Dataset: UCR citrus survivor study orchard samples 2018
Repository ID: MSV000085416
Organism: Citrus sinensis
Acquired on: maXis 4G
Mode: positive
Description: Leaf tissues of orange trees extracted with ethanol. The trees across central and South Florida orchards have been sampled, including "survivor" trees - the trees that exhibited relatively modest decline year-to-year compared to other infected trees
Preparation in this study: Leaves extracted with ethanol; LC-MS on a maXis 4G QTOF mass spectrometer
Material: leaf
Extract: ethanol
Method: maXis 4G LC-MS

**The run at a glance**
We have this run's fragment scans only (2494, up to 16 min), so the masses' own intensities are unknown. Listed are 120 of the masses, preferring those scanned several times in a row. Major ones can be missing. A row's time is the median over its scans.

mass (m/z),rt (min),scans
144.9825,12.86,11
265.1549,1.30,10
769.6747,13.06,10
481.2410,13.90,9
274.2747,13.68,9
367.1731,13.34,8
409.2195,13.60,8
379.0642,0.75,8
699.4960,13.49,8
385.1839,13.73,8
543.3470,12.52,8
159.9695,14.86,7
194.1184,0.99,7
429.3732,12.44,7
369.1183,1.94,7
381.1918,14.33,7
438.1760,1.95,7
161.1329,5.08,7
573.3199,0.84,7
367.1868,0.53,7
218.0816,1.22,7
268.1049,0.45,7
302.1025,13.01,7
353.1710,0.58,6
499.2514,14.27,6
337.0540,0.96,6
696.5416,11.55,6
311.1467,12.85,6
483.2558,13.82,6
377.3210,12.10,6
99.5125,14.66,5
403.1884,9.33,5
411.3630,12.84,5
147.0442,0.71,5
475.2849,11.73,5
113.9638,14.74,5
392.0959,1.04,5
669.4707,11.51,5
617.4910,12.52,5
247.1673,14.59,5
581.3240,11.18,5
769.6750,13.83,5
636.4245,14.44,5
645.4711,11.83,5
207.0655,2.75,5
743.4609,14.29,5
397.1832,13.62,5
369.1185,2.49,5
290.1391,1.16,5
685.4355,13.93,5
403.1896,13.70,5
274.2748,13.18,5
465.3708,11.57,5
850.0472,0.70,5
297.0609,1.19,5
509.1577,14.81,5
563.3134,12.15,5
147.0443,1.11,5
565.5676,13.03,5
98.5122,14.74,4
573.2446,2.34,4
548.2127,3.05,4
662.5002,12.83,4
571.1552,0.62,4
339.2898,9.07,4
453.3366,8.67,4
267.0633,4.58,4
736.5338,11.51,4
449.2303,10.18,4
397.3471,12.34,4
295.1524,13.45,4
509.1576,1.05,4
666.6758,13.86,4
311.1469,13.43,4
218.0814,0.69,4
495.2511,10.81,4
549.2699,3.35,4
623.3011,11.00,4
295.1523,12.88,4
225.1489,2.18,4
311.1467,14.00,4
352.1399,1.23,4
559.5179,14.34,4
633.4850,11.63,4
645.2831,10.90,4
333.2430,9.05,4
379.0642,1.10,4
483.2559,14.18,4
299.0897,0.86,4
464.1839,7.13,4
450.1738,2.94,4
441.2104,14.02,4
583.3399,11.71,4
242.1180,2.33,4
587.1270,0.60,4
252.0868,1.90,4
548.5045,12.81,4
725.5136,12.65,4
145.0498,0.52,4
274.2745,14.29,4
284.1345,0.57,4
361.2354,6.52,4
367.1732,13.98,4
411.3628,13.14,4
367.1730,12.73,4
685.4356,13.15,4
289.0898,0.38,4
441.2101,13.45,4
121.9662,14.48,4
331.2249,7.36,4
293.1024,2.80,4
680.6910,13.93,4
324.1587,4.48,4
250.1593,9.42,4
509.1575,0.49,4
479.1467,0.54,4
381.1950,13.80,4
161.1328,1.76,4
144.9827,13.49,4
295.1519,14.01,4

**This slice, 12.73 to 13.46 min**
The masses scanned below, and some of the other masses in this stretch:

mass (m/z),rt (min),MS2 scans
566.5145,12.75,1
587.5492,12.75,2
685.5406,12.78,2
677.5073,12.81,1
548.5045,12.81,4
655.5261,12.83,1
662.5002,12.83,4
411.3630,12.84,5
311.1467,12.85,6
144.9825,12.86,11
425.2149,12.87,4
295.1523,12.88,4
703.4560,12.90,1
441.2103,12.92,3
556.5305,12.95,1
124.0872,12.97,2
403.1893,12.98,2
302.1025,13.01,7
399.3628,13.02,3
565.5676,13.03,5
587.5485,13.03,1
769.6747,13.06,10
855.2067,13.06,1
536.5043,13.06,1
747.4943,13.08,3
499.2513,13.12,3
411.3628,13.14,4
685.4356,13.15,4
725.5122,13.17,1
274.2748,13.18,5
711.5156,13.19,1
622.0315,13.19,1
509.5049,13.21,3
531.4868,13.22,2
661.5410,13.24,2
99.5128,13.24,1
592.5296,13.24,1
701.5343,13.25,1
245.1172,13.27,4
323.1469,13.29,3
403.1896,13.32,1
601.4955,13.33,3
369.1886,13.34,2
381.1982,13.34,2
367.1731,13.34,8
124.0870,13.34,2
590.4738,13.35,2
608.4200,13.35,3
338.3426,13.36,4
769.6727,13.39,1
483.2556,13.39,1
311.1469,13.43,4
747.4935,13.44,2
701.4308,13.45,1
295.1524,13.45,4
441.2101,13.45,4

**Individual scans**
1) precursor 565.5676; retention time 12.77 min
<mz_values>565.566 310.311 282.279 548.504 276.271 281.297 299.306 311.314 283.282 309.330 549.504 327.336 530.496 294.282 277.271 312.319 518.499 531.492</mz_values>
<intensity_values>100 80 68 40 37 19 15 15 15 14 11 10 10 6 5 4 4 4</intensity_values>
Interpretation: C36H73N2O2+; most likely C36H72N2O2 as [M+H]+. No structure assigned. Estimated probability 0.76.
Chance of each structure for C36H72N2O2 [M+H]+: 33% N-[2-(hexadecanoylamino)ethyl]octadecanamide, CCCCCCCCCCCCCCCCCC(=O)NCCNC(=O)CCCCCCCCCCCCCCC | 13% N-[4-(hexadecanoylamino)butyl]hexadecanamide, CCCCCCCCCCCCCCCC(=O)NCCCCNC(=O)CCCCCCCCCCCCCCC | 54% something else
Fragment ions: 565.566 C36H73N2O2+ (precursor) | 327.336 C20H43N2O+ | 310.311 C20H40NO+ | 299.306 C18H39N2O+ | 282.279 C18H36NO+

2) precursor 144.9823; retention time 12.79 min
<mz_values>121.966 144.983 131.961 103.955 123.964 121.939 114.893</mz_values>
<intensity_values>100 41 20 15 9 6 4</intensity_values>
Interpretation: Reads as inorganic or metal-containing ion. Estimated probability 0.80.

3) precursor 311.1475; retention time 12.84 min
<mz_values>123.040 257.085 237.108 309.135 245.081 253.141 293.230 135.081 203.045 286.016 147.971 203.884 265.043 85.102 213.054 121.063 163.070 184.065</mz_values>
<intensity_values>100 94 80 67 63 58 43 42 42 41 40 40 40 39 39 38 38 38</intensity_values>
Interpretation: Low-mass fragments fit 135.081 C9H11O+, 85.102 C6H13+.

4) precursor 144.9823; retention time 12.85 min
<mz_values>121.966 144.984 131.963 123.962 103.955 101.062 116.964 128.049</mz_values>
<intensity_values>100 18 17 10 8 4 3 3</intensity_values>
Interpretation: Reads as inorganic or metal-containing ion. Estimated probability 0.80.

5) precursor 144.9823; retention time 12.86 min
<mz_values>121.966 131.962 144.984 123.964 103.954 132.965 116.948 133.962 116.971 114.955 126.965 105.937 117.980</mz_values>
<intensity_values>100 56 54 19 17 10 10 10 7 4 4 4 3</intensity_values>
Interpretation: Reads as inorganic or metal-containing ion. Estimated probability 0.80.

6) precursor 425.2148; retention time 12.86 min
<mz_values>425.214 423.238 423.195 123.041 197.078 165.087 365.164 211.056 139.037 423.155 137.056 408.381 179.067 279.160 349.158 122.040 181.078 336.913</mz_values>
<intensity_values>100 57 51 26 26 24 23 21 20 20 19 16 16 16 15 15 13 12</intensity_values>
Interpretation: Best ion formula, uncertain: C20H34NaO8+. This scan alone may not settle the call.

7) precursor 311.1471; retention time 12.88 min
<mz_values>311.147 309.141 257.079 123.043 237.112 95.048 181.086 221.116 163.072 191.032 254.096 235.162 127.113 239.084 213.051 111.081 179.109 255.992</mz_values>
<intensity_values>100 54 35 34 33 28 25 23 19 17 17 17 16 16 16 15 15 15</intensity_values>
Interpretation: Best ion formula, uncertain: C14H24NaO6+. This scan alone may not settle the call.

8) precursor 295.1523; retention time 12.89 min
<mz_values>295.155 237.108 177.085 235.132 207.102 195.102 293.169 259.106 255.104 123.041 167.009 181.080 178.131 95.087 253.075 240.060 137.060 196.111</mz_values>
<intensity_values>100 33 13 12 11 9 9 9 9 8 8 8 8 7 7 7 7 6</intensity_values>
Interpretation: Neutral losses: C2H4O2 to 235.132. Low-mass fragments fit 137.060 C8H9O2+.

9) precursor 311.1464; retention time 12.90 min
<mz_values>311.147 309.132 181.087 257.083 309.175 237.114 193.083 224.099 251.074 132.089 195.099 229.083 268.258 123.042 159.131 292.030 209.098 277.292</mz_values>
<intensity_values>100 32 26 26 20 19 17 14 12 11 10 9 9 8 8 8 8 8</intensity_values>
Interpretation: Best ion formula, uncertain: C14H24NaO6+. This scan alone may not settle the call.

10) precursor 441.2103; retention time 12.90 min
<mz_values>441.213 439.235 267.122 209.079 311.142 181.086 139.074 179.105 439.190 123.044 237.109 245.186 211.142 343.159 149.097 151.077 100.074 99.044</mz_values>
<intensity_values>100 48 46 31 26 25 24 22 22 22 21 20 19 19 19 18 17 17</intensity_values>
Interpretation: Best ion formula, uncertain: C20H34NaO9+.

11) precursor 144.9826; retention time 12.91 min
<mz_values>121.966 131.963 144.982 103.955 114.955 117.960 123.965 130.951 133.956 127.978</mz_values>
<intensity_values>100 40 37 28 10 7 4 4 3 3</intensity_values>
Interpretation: Reads as inorganic or metal-containing ion. Estimated probability 0.80.

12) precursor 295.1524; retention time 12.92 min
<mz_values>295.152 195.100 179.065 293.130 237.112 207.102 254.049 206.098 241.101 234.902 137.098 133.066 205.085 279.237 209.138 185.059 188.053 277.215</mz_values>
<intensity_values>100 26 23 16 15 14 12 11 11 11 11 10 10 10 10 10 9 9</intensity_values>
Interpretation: Best ion formula, uncertain: C14H24NaO5+. This scan alone may not settle the call.

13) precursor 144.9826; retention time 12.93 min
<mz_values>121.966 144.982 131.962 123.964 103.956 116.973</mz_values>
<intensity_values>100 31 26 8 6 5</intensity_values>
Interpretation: Reads as inorganic or metal-containing ion. Estimated probability 0.80.

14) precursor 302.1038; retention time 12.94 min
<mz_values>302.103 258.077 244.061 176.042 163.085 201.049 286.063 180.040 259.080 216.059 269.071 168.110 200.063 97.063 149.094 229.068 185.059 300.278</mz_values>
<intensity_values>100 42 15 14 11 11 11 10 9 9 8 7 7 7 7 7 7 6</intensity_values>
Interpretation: Best ion formula, uncertain: C17H12N5O+.

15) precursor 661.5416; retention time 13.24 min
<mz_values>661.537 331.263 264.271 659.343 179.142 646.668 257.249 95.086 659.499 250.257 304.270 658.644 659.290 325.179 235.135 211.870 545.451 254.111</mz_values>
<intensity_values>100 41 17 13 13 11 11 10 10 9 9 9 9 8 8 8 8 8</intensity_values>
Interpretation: Low-mass fragments fit 95.086 C7H11+.

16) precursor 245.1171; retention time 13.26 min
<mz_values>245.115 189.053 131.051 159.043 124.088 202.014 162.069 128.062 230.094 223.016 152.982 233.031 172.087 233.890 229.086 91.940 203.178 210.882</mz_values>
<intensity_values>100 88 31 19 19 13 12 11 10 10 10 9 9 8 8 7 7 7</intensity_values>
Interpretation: Neutral losses: C4H8 to 189.053. Low-mass fragments fit 172.087 C10H10N3+.

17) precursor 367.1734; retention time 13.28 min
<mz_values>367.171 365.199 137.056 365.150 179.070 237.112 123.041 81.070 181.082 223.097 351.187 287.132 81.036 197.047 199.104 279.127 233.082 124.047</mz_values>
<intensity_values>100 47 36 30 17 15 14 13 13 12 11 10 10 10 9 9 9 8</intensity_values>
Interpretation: Best ion formula, uncertain: C17H28NaO7+. This spectrum alone may not be enough to confirm it.

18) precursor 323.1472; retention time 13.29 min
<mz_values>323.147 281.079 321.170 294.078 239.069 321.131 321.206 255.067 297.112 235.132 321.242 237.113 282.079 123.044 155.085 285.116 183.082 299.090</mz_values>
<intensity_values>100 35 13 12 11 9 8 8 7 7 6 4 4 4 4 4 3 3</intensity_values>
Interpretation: Best ion formula, uncertain: C15H24NaO6+. This spectrum alone may not be enough to confirm it.

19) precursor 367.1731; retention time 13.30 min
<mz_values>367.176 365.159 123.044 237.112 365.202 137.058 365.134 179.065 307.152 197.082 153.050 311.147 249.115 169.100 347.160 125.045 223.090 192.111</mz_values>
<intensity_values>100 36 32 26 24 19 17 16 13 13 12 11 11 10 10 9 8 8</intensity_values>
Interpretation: Neutral losses: C2H4O2 to 307.152. Low-mass fragments fit 123.044 C7H7O2+.

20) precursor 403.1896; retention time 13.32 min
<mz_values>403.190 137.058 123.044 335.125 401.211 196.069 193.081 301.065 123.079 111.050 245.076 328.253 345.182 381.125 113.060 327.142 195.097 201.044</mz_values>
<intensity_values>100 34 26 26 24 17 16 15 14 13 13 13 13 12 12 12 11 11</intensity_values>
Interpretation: Best ion formula, uncertain: C24H28NaO4+. This ion alone may not settle the call.

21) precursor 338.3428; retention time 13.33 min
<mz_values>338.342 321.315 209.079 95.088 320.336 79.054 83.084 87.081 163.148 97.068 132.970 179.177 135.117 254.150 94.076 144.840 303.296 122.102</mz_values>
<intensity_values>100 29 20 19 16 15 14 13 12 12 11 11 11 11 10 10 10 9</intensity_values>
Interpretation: Composition C22H44NO+; not identified further. This scan alone may not settle the call.

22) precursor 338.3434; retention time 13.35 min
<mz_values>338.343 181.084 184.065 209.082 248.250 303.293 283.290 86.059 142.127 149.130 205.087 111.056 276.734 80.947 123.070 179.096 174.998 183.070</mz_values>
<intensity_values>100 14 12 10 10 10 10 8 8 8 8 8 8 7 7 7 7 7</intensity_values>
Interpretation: Composition C22H44NO+; not identified further. This scan alone may not settle the call.

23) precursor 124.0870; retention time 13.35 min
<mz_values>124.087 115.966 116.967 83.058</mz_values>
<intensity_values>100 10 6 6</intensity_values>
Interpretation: Composition C6H10N3+; not identified further. This scan alone may not settle the call.

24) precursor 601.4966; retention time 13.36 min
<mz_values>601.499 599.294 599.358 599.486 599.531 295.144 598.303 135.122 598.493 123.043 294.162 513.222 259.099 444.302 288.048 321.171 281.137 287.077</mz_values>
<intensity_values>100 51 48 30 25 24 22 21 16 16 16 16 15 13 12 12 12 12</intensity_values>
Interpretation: Unassigned.

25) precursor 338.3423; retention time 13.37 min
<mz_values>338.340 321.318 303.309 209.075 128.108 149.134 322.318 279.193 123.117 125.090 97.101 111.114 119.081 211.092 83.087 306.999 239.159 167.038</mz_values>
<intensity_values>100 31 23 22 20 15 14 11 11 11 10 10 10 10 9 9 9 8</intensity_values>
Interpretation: Best ion formula, uncertain: C22H44NO+.

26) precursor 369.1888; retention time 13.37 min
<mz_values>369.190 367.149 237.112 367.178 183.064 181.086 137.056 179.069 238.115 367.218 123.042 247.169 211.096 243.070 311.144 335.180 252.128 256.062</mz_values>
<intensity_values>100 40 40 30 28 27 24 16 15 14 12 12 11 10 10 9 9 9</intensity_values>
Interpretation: Best ion formula, uncertain: C17H30NaO7+. This ion alone may not settle the call.

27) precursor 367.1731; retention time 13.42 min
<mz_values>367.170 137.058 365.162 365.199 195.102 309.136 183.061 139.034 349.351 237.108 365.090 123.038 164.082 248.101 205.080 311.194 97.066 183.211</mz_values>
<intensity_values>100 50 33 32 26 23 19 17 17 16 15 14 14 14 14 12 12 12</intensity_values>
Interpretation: No confident match or formula.

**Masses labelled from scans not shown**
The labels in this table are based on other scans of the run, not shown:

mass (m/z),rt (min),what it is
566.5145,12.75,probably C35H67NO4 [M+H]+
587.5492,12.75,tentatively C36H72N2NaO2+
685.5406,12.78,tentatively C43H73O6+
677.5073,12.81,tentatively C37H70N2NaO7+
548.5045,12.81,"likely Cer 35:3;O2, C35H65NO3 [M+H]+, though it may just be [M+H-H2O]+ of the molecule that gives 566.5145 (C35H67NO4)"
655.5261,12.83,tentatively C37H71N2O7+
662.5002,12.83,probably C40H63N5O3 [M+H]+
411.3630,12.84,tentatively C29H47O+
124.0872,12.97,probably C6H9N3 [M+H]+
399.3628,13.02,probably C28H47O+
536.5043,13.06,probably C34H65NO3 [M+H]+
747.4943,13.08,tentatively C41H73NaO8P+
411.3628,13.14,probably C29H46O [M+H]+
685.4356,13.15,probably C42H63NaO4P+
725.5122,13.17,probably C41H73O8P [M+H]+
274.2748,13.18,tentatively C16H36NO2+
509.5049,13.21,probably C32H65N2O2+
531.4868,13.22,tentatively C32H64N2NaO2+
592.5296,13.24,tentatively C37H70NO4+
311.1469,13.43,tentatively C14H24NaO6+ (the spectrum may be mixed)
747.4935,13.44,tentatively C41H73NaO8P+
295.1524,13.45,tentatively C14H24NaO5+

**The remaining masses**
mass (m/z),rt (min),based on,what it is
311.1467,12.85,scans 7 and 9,tentatively C14H24NaO6+
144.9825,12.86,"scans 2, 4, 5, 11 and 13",probably an inorganic or metal-containing ion
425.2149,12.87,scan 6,tentatively C20H34NaO8+
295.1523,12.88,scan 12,tentatively C14H24NaO5+
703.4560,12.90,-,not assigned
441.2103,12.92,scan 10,tentatively C20H34NaO9+
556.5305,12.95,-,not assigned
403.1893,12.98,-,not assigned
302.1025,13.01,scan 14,tentatively C17H12N5O+
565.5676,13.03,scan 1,probably C36H72N2O2 [M+H]+
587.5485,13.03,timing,probably [M+Na]+ of the molecule that gives 565.5676 (C36H72N2O2)
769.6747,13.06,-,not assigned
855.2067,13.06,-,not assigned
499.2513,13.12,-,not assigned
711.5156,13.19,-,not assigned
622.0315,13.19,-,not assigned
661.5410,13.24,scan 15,not assigned
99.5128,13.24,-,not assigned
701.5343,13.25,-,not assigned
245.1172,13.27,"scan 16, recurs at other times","not assigned (perhaps background, or a peak's tail)"
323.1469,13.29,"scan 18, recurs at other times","tentatively C15H24NaO6+ (perhaps background, or a peak's tail)"
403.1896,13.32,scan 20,tentatively C24H28NaO4+
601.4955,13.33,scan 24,not assigned
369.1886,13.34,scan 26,tentatively C17H30NaO7+
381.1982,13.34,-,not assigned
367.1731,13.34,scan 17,tentatively C17H28NaO7+
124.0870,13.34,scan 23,probably C6H10N3+
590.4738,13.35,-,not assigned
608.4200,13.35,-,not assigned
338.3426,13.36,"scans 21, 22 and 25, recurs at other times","probably C22H44NO+ (perhaps background, or a peak's tail)"
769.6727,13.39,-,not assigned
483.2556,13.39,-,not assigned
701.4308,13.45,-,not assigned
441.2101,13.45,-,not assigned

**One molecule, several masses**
- At 13.03 min, 2 masses probably come from one molecule, C36H72N2O2: 565.5676 [M+H]+ and 587.5485 [M+Na]+.